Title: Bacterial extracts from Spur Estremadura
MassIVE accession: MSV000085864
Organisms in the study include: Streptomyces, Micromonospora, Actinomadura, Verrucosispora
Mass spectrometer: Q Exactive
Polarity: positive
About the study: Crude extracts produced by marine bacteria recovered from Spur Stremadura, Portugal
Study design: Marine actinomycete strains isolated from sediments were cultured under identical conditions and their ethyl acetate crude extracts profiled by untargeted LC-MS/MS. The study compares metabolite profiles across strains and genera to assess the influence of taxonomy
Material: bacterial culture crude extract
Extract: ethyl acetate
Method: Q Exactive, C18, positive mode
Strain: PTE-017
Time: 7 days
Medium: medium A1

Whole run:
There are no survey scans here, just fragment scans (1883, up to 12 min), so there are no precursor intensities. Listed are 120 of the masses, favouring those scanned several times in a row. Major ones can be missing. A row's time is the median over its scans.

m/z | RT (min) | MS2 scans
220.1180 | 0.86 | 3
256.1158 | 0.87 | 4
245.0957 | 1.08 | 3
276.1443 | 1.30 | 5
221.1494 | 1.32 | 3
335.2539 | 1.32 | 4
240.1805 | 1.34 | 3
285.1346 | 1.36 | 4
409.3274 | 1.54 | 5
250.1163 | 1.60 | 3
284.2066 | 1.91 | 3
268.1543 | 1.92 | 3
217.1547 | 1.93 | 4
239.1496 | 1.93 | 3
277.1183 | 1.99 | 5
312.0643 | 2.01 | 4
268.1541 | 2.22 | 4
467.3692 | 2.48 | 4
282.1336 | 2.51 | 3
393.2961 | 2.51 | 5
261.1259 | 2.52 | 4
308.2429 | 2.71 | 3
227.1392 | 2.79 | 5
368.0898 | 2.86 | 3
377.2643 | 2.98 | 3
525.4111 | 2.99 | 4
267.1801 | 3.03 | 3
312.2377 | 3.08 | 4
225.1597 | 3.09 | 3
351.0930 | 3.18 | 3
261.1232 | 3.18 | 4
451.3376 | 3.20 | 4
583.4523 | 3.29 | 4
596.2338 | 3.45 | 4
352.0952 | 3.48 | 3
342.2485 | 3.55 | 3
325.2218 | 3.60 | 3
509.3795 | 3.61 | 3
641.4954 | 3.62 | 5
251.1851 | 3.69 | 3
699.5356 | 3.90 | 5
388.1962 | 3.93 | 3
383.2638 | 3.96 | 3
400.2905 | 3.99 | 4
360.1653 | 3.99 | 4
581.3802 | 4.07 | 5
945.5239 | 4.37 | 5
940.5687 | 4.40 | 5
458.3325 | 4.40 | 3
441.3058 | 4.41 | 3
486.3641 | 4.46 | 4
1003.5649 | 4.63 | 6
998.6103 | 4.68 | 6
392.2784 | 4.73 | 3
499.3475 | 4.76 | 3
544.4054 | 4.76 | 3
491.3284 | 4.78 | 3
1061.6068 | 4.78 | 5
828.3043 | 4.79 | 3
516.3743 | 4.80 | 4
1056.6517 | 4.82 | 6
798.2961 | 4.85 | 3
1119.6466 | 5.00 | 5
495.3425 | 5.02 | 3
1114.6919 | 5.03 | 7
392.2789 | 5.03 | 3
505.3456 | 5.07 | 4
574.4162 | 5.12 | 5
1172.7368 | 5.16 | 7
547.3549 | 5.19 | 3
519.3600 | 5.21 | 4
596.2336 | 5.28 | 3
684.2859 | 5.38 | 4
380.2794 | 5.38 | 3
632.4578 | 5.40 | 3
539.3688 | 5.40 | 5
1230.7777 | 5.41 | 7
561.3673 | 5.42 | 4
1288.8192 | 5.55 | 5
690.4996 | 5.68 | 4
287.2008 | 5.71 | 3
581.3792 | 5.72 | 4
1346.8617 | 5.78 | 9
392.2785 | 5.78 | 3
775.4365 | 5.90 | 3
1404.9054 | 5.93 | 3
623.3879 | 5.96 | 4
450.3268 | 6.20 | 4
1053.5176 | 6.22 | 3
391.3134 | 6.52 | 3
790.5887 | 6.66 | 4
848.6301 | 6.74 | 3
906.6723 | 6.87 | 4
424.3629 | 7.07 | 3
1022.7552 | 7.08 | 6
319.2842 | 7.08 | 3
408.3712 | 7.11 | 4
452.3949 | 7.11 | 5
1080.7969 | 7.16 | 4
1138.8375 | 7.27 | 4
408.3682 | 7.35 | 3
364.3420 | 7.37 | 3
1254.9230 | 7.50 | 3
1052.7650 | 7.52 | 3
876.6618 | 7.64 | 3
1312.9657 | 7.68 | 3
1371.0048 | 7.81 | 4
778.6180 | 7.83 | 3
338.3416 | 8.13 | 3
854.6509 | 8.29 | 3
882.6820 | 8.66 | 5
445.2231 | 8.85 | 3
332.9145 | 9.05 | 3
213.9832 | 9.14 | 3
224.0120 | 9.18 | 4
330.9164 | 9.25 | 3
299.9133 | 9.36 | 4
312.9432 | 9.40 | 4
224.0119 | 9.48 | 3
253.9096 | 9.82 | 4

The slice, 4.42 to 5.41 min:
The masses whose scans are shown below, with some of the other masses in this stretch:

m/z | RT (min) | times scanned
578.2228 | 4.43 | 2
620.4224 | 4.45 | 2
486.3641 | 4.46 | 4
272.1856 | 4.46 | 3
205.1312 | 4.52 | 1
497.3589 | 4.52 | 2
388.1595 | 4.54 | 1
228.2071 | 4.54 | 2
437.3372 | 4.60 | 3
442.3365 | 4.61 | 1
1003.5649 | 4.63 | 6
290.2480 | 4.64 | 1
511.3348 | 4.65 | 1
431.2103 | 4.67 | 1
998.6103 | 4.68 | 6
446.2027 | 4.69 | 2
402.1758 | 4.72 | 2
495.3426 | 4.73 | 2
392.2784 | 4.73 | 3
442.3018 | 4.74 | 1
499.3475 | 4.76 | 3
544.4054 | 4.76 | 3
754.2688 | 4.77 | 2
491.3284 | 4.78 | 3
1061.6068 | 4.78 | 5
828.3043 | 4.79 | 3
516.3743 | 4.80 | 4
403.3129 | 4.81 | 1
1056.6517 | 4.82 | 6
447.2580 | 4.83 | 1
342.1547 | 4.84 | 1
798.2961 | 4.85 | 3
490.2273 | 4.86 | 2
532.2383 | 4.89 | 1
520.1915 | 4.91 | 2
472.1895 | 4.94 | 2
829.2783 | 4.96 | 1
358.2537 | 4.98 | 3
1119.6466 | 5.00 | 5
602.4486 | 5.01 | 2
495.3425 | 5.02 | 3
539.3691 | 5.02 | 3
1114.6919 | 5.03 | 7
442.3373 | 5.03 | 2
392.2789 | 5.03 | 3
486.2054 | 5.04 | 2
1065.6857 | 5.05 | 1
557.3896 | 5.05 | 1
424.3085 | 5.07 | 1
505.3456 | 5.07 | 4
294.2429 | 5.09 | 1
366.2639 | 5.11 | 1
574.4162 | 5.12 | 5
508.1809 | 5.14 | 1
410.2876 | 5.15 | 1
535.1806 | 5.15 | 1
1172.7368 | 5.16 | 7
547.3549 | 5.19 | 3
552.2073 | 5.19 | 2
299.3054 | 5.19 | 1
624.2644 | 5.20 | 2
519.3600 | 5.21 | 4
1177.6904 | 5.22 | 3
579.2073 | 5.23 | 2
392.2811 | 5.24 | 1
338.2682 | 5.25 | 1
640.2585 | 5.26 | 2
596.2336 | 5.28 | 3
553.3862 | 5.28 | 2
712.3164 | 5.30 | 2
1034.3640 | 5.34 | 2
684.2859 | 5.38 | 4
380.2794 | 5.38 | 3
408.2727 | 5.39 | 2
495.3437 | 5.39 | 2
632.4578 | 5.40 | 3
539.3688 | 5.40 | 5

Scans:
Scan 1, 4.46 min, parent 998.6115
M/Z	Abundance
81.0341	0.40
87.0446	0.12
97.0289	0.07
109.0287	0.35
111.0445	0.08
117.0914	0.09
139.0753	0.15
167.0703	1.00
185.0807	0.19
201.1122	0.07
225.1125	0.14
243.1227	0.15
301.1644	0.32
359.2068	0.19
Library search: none. No confident formula. By mass alone: 117.0914 C6H13O2+, 111.0445 C6H7O2+, 109.0287 C6H5O2+, 97.0289 C5H5O2+, 87.0446 C4H7O2+, 81.0341 C5H5O+.

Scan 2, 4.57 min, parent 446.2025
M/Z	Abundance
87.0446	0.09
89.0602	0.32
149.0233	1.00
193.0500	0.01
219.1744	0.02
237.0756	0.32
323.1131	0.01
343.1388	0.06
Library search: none. Candidate ion formulas, none certain: C20H32NO10+ 0.89. If right, neutral C20H28O10, [M+NH4]+. Under C20H32NO10+: peaks explained: 343.1388 C16H23O8+, 237.0756 C12H13O5+, 149.0233 C8H5O3+, 89.0602 C4H9O2+, 87.0446 C4H7O2+.

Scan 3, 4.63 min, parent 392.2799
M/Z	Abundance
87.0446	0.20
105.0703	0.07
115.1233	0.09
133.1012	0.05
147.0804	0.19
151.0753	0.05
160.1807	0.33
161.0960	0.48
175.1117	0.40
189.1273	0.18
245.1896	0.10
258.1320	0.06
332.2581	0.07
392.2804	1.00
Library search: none. No confident formula. Losses from the precursor: C2H4O2 to 332.2581. By mass alone: 160.1807 C8H22N3+, 133.1012 C10H13+, 115.1233 C6H15N2+, 105.0703 C8H9+, 87.0446 C4H7O2+.

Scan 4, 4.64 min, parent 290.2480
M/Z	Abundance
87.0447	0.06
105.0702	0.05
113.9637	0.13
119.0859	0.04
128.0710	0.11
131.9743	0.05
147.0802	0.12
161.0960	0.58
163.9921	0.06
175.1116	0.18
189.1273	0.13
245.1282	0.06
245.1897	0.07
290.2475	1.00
Ion formula probably C19H32NO+. Estimated probability 0.81.
Fragment ions:
105.0702 = C8H9+
119.0859 = C9H11+
147.0802 = C10H11O+
161.0960 = C11H13O+
175.1116 = C12H15O+
189.1273 = C13H17O+
245.1897 = C17H25O+
290.2475 = C19H32NO+ precursor

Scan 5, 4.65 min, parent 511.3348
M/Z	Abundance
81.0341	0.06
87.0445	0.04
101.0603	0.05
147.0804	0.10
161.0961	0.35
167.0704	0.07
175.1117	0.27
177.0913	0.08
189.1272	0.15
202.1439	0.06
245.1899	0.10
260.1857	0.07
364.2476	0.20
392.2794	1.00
Ion formula probably C27H47N2O7+. Estimated probability 0.51.
Fragment ions:
81.0341 = C5H5O+
87.0445 = C4H7O2+
101.0603 = C5H9O2+
147.0804 = C10H11O+
161.0961 = C11H13O+
167.0704 = C9H11O3+
175.1117 = C12H15O+
177.0913 = C11H13O2+
189.1272 = C13H17O+
202.1439 = C10H20NO3+
245.1899 = C17H25O+
260.1857 = C13H26NO4+
364.2476 = C21H34NO4+
392.2794 = C23H38NO4+

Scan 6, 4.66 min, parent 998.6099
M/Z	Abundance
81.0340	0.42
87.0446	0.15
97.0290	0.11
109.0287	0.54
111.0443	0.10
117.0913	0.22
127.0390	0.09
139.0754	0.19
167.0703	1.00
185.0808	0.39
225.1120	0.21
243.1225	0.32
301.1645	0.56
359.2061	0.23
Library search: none. No confident formula. By mass alone: 127.0390 C6H7O3+, 117.0913 C6H13O2+, 111.0443 C6H7O2+, 109.0287 C6H5O2+, 97.0290 C5H5O2+, 87.0446 C4H7O2+, 81.0340 C5H5O+.

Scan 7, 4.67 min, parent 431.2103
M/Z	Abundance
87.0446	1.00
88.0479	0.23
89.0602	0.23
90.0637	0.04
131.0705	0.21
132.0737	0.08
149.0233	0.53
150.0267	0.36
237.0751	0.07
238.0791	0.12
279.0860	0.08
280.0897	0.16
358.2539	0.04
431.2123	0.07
Ion formula probably C20H32NO9+. What was isolated is the M+1 isotope of that ion. Estimated probability 0.69.

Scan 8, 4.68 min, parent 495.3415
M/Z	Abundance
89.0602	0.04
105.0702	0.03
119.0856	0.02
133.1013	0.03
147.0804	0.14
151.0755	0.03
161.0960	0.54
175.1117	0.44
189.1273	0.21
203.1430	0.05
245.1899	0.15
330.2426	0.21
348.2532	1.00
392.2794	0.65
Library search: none. Candidate ion formulas, none certain: C27H47N2O6+ 0.29.

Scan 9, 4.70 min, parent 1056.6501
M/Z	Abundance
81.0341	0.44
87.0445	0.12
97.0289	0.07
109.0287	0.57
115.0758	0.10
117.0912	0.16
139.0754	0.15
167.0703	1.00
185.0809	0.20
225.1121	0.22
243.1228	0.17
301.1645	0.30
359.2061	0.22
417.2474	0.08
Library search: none. No confident formula. By mass alone: 117.0912 C6H13O2+, 115.0758 C6H11O2+, 109.0287 C6H5O2+, 97.0289 C5H5O2+, 87.0445 C4H7O2+, 81.0341 C5H5O+.

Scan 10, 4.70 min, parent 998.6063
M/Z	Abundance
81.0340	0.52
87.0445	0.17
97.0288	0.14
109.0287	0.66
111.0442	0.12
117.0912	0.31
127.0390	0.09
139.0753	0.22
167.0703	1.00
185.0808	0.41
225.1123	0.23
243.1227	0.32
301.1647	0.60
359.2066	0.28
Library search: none. No confident formula. By mass alone: 127.0390 C6H7O3+, 117.0912 C6H13O2+, 111.0442 C6H7O2+, 109.0287 C6H5O2+, 97.0288 C5H5O2+, 87.0445 C4H7O2+, 81.0340 C5H5O+.

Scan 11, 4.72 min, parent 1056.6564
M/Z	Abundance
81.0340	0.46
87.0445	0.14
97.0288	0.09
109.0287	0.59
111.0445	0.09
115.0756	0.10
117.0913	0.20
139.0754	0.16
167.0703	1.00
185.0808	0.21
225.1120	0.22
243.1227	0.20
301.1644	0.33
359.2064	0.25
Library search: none. No confident formula. By mass alone: 117.0913 C6H13O2+, 115.0756 C6H11O2+, 111.0445 C6H7O2+, 109.0287 C6H5O2+, 97.0288 C5H5O2+, 87.0445 C4H7O2+, 81.0340 C5H5O+.

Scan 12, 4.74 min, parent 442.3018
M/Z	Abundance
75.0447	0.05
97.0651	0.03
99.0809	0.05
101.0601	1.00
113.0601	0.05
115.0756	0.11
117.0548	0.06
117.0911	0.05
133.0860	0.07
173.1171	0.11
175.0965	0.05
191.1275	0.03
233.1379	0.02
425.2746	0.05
C20H44NO9+; most likely C20H40O9 as [M+NH4]+. No structure assigned. Estimated probability 0.87.
Fragment ions:
75.0447 = C3H7O2+
99.0809 = C6H11O+
101.0601 = C5H9O2+
113.0601 = C6H9O2+
115.0756 = C6H11O2+
117.0548 = C5H9O3+
117.0911 = C6H13O2+
133.0860 = C6H13O3+
173.1171 = C9H17O3+
175.0965 = C8H15O4+
425.2746 = C20H41O9+

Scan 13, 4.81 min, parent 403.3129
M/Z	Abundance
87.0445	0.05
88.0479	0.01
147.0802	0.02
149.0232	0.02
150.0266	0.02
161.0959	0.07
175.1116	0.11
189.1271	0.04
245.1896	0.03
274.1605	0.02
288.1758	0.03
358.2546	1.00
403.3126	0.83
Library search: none. No confident formula. Losses from the precursor: C2H7N to 358.2546. By mass alone: 87.0445 C4H7O2+.

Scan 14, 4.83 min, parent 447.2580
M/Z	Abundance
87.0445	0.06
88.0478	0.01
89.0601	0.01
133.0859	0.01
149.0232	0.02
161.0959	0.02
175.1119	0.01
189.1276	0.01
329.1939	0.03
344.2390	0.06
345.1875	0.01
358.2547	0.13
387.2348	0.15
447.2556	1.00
Comes out with scan 12, and together they fit one molecule, C20H40O9, as [M+NH4]+ there and [M+Na]+ here. From this scan alone: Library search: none. No confident formula. By mass alone: 133.0859 C6H13O3+, 89.0601 C4H9O2+, 87.0445 C4H7O2+.

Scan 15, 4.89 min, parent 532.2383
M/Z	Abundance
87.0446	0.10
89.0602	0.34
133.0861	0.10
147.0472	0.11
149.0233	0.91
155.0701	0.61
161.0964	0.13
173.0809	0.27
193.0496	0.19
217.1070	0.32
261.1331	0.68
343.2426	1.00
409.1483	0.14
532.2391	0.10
C24H38NO12+; most likely C24H34O12 as [M+NH4]+. No structure assigned. Estimated probability 0.94.
Fragment ions:
87.0446 = C4H7O2+
89.0602 = C4H9O2+
133.0861 = C6H13O3+
149.0233 = C8H5O3+
155.0701 = C8H11O3+
161.0964 = C11H13O+
173.0809 = C8H13O4+
193.0496 = C10H9O4+
217.1070 = C10H17O5+
261.1331 = C12H21O6+
532.2391 = C24H38NO12+ precursor

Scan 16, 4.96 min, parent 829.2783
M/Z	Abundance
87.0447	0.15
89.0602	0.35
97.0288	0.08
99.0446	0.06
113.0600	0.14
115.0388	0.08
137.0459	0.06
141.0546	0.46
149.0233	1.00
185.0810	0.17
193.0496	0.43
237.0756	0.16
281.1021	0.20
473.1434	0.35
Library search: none. No confident formula. By mass alone: 141.0546 C7H9O3+, 115.0388 C5H7O3+, 113.0600 C6H9O2+, 99.0446 C5H7O2+, 97.0288 C5H5O2+, 89.0602 C4H9O2+, 87.0447 C4H7O2+.

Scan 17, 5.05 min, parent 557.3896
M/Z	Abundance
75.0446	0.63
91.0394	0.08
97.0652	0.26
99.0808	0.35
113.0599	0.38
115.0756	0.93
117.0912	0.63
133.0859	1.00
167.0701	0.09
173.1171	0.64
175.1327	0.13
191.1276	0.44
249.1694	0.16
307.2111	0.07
C27H57O11+; most likely C27H56O11 as [M+H]+. No structure assigned. Estimated probability 0.96.
Fragment ions:
75.0446 = C3H7O2+
91.0394 = C3H7O3+
97.0652 = C6H9O+
99.0808 = C6H11O+
113.0599 = C6H9O2+
115.0756 = C6H11O2+
117.0912 = C6H13O2+
133.0859 = C6H13O3+
167.0701 = C9H11O3+
173.1171 = C9H17O3+
175.1327 = C9H19O3+
191.1276 = C9H19O4+
249.1694 = C12H25O5+
307.2111 = C15H31O6+

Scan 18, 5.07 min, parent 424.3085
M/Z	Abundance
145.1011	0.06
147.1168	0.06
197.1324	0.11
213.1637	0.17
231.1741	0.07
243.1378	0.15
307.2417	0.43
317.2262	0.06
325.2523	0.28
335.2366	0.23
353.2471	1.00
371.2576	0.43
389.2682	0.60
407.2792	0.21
3-alpha-7-beta-12-keto, CC(CCC(=O)O)C1CCC2C3C(O)CC4CC(O)CCC4(C)C3CC(=O)C12C or a close isomer (C24H38O5, [M+NH4]+). Estimated probability 0.92.
Fragment ions:
145.1011 = C11H13+
147.1168 = C11H15+
197.1324 = C15H17+
213.1637 = C16H21+
231.1741 = C16H23O+
307.2417 = C23H31+
325.2523 = C23H33O+
335.2366 = C24H31O+
353.2471 = C24H33O2+
371.2576 = C24H35O3+
389.2682 = C24H37O4+
407.2792 = C24H39O5+
Structure candidates for C24H38O5 [M+NH4]+, most likely first:
3-alpha-7-beta-12-keto, CC(CCC(=O)O)C1CCC2C3C(O)CC4CC(O)CCC4(C)C3CC(=O)C12C: 0.39
none of these: 0.61

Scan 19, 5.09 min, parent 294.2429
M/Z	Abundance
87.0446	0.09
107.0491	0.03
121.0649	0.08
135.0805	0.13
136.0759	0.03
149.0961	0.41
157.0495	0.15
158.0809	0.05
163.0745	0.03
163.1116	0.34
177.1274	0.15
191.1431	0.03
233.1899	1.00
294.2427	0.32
The ion is C18H32NO2+. Estimated probability 1.00.
Fragment ions:
87.0446 = C4H7O2+
121.0649 = C8H9O+
135.0805 = C9H11O+
149.0961 = C10H13O+
163.1116 = C11H15O+
177.1274 = C12H17O+
233.1899 = C16H25O+
294.2427 = C18H32NO2+ precursor

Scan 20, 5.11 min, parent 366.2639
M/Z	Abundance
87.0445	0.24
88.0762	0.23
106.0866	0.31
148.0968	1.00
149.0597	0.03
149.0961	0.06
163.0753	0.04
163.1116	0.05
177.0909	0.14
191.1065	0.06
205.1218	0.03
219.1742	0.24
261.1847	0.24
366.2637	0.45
C21H36NO4+; most likely C21H35NO4 as [M+H]+. No structure assigned. Estimated probability 0.97.
Fragment ions:
87.0445 = C4H7O2+
88.0762 = C4H10NO+
106.0866 = C4H12NO2+
148.0968 = C6H14NO3+
149.0961 = C10H13O+
163.0753 = C10H11O2+
163.1116 = C11H15O+
177.0909 = C11H13O2+
191.1065 = C12H15O2+
219.1742 = C15H23O+
261.1847 = C17H25O2+
366.2637 = C21H36NO4+ precursor

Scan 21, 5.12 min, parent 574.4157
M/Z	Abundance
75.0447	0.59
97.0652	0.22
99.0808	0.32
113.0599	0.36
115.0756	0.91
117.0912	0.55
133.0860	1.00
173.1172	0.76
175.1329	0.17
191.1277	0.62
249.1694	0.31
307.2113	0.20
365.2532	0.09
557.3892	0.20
Appears at about the same time as scan 17, and together they fit one molecule, C27H56O11, as [M+H]+ there and [M+NH4]+ here. The ion is then C27H60NO11+.
Fragment ions:
75.0447 = C3H7O2+
97.0652 = C6H9O+
99.0808 = C6H11O+
113.0599 = C6H9O2+
115.0756 = C6H11O2+
117.0912 = C6H13O2+
133.0860 = C6H13O3+
173.1172 = C9H17O3+
175.1329 = C9H19O3+
191.1277 = C9H19O4+
249.1694 = C12H25O5+
307.2113 = C15H31O6+
557.3892 = C27H57O11+

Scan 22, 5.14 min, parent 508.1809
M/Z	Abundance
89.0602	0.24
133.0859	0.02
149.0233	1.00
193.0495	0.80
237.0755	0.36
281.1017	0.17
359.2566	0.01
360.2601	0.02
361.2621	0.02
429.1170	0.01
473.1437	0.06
C24H30NO11+; most likely C24H26O11 as [M+NH4]+. No structure assigned. Estimated probability 1.00.
Fragment ions:
89.0602 = C4H9O2+
149.0233 = C8H5O3+
193.0495 = C10H9O4+
237.0755 = C12H13O5+
281.1017 = C14H17O6+
473.1437 = C24H25O10+

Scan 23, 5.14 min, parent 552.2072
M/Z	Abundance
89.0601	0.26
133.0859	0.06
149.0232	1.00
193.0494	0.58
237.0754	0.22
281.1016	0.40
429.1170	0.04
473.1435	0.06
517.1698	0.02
C26H34NO12+; most likely C26H30O12 as [M+NH4]+. No structure assigned. Estimated probability 0.99. Likely class: Carboxylic acids and derivatives.
Fragment ions:
89.0601 = C4H9O2+
133.0859 = C6H13O3+
149.0232 = C8H5O3+
193.0494 = C10H9O4+
237.0754 = C12H13O5+
281.1016 = C14H17O6+
473.1435 = C24H25O10+

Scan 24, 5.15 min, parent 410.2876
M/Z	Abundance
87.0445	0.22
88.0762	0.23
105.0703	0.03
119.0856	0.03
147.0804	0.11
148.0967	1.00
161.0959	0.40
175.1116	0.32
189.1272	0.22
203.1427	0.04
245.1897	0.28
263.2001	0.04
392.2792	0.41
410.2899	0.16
C23H40NO5+; most likely C23H39NO5 as [M+H]+. No structure assigned. Estimated probability 0.83.
Fragment ions:
87.0445 = C4H7O2+
88.0762 = C4H10NO+
147.0804 = C10H11O+
148.0967 = C6H14NO3+
161.0959 = C11H13O+
175.1116 = C12H15O+
189.1272 = C13H17O+
203.1427 = C14H19O+
245.1897 = C17H25O+
263.2001 = C17H27O2+
392.2792 = C23H38NO4+
410.2899 = C23H40NO5+ precursor

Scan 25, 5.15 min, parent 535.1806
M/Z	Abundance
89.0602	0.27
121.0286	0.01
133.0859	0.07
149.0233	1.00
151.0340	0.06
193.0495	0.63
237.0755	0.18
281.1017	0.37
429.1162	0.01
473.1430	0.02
Appears at about the same time as scan 23, and together they fit one molecule, C26H30O12, as [M+NH4]+ there and [M+H]+ here. So this ion is probably C26H31O12+.
Fragment ions:
89.0602 = C4H9O2+
133.0859 = C6H13O3+
149.0233 = C8H5O3+
193.0495 = C10H9O4+
237.0755 = C12H13O5+
281.1017 = C14H17O6+

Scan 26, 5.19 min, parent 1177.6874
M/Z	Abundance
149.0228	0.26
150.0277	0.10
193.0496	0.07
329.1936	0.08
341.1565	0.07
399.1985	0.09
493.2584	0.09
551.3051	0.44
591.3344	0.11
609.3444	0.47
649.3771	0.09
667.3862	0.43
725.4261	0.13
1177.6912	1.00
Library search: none. No confident formula.

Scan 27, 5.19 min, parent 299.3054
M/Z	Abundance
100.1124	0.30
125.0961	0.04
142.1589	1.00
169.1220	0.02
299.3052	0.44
C18H39N2O+; most likely C18H38N2O as [M+H]+. No structure assigned. Estimated probability 0.91.
Fragment ions:
100.1124 = C6H14N+
142.1589 = C9H20N+
299.3052 = C18H39N2O+ precursor
Structure candidates for C18H38N2O [M+H]+, most likely first:
N,N-dibutyl-2-(dibutylamino)acetamide, CCCCN(CCCC)CC(=O)N(CCCC)CCCC: 0.28
CCCCCN(CC1C(NC)C(C)(C)OC1(C)C)C(C)C: 0.04
CCCCN(CCCC)CC1C(NC)C(C)(C)OC1(C)C: 0.03
none of these: 0.65

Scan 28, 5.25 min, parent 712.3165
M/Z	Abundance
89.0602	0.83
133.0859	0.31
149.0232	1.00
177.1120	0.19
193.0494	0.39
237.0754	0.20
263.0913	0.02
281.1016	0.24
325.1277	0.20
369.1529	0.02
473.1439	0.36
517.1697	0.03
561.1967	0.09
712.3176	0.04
C34H50NO15+; most likely C34H46O15 as [M+NH4]+. No structure assigned. Estimated probability 0.70.
Fragment ions:
89.0602 = C4H9O2+
133.0859 = C6H13O3+
149.0232 = C8H5O3+
177.1120 = C8H17O4+
193.0494 = C10H9O4+
237.0754 = C12H13O5+
281.1016 = C14H17O6+
325.1277 = C16H21O7+
712.3176 = C34H50NO15+ precursor

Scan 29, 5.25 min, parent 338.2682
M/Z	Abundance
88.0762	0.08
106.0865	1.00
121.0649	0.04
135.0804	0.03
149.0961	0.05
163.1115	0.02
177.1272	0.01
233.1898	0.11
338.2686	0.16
C20H36NO3+; most likely C20H35NO3 as [M+H]+. No structure assigned. Estimated probability 0.99.
Fragment ions:
88.0762 = C4H10NO+
106.0865 = C4H12NO2+
121.0649 = C8H9O+
149.0961 = C10H13O+
233.1898 = C16H25O+
338.2686 = C20H36NO3+ precursor
Structure candidates for C20H35NO3 [M+H]+, most likely first:
2-[[bis(2-hydroxyethyl)amino]methyl]-4-nonylphenol, CCCCCCCCCc1ccc(O)c(CN(CCO)CCO)c1: 0.21
none of these: 0.79

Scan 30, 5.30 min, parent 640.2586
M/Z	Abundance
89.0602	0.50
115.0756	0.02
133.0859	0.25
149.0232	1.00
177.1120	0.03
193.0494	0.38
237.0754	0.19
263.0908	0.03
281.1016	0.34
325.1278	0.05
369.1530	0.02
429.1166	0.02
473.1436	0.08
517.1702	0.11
C30H42NO14+; most likely C30H38O14 as [M+NH4]+. No structure assigned. Estimated probability 0.91.
Fragment ions:
89.0602 = C4H9O2+
133.0859 = C6H13O3+
149.0232 = C8H5O3+
193.0494 = C10H9O4+
237.0754 = C12H13O5+
281.1016 = C14H17O6+
325.1278 = C16H21O7+

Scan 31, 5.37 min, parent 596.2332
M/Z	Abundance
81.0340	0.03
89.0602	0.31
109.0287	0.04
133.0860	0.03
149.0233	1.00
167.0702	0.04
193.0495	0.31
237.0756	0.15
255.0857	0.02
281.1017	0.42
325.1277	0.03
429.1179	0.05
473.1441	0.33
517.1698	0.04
C28H38NO13+; most likely C28H34O13 as [M+NH4]+. No structure assigned. Estimated probability 0.99.
Fragment ions:
89.0602 = C4H9O2+
109.0287 = C6H5O2+
149.0233 = C8H5O3+
193.0495 = C10H9O4+
237.0756 = C12H13O5+
281.1017 = C14H17O6+
517.1698 = C26H29O11+
Structure candidates for C28H34O13 [M+NH4]+, most likely first:
O=C(OCCOCCO)c1ccccc1C(=O)OCCOCCOC(=O)c1ccccc1C(=O)OCCOCCO: 0.14
none of these: 0.86

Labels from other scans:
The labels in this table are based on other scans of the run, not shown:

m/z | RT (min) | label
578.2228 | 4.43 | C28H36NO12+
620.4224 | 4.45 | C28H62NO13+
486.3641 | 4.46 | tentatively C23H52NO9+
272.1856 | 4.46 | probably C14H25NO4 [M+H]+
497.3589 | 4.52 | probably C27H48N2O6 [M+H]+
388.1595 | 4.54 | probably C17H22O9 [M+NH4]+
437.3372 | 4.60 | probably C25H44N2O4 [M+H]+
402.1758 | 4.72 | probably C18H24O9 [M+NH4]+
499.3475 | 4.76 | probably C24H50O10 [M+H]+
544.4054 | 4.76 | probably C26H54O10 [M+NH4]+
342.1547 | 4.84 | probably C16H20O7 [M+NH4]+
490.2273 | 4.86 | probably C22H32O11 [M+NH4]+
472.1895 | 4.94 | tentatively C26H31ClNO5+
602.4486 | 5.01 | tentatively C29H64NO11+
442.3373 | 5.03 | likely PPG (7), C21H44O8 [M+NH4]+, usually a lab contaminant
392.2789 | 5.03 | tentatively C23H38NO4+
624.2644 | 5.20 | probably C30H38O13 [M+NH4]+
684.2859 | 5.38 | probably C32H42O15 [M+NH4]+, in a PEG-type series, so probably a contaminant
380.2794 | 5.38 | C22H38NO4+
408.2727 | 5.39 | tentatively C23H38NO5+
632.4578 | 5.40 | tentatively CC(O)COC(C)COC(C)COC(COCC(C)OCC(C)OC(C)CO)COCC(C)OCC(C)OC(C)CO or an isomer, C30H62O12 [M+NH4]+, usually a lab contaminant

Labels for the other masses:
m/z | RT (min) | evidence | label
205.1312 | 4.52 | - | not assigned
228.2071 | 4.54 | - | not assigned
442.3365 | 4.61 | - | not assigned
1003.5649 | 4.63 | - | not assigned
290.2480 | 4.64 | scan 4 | tentatively C19H32NO+
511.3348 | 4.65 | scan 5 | tentatively C27H47N2O7+
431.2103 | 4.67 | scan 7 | perhaps an isotope peak of C20H32NO9+
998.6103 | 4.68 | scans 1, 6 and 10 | not assigned
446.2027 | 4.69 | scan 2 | not assigned
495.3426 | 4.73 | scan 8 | not assigned
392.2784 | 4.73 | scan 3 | not assigned
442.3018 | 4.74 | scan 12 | probably C20H40O9 [M+NH4]+
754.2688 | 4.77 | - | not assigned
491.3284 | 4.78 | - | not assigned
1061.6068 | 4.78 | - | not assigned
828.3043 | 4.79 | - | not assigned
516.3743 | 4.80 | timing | probably [M+NH4]+ of the molecule that gives 499.3475 (C24H50O10)
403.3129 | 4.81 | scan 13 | not assigned
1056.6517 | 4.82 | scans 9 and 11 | not assigned
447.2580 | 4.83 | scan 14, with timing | probably [M+Na]+ of the molecule that gives 442.3018 (C20H40O9)
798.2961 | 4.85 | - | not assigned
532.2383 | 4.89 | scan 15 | probably C24H34O12 [M+NH4]+
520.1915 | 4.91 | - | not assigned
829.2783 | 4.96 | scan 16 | not assigned
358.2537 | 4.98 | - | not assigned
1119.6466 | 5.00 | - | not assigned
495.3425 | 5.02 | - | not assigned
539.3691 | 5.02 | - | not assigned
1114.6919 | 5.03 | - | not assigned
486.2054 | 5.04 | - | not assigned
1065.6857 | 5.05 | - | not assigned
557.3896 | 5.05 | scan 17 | probably C27H56O11 [M+H]+
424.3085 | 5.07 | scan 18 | 3-alpha-7-beta-12-keto or an isomer, C24H38O5 [M+NH4]+
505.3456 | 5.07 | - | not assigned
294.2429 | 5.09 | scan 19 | C18H32NO2+
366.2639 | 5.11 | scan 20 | probably C21H35NO4 [M+H]+
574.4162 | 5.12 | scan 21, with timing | probably [M+NH4]+ of the molecule that gives 557.3896 (C27H56O11)
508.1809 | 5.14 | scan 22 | probably C24H26O11 [M+NH4]+, in a PEG-type series, so probably a contaminant
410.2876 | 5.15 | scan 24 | probably C23H39NO5 [M+H]+
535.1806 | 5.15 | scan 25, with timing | probably [M+H]+ of the molecule that gives 552.2073 (C26H30O12), in a PEG-type series, so probably a contaminant
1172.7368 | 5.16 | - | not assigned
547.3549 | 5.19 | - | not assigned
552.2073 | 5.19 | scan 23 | probably C26H30O12 [M+NH4]+, in a PEG-type series, so probably a contaminant
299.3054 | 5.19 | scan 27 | probably C18H38N2O [M+H]+
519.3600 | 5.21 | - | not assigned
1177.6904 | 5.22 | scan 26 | not assigned
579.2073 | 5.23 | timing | probably [M+H]+ of the molecule that gives 596.2336 (C28H34O13), in a PEG-type series, so probably a contaminant
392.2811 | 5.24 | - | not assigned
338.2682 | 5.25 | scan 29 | probably C20H35NO3 [M+H]+
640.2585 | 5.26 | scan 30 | probably C30H38O14 [M+NH4]+, in a PEG-type series, so probably a contaminant
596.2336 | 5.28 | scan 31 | probably C28H34O13 [M+NH4]+, in a PEG-type series, so probably a contaminant
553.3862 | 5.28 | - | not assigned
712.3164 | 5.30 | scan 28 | probably C34H46O15 [M+NH4]+
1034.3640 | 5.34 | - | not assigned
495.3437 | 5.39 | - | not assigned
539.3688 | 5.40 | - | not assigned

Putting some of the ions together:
- At 4.74 min, 2 masses probably come from one molecule, C20H40O9: 442.3018 [M+NH4]+ and 447.2580 [M+Na]+.
- At 4.76 min, 2 masses probably come from one molecule, C24H50O10: 499.3475 [M+H]+ and 516.3743 [M+NH4]+.
- At 5.05 min, 2 masses probably come from one molecule, C27H56O11: 557.3896 [M+H]+ and 574.4162 [M+NH4]+.
- At 5.19 min, 2 masses probably come from one molecule, C26H30O12, in a PEG-type series, so probably a contaminant: 552.2073 [M+NH4]+ and 535.1806 [M+H]+.
- At 5.28 min, 2 masses probably come from one molecule, C28H34O13, in a PEG-type series, so probably a contaminant: 596.2336 [M+NH4]+ and 579.2073 [M+H]+.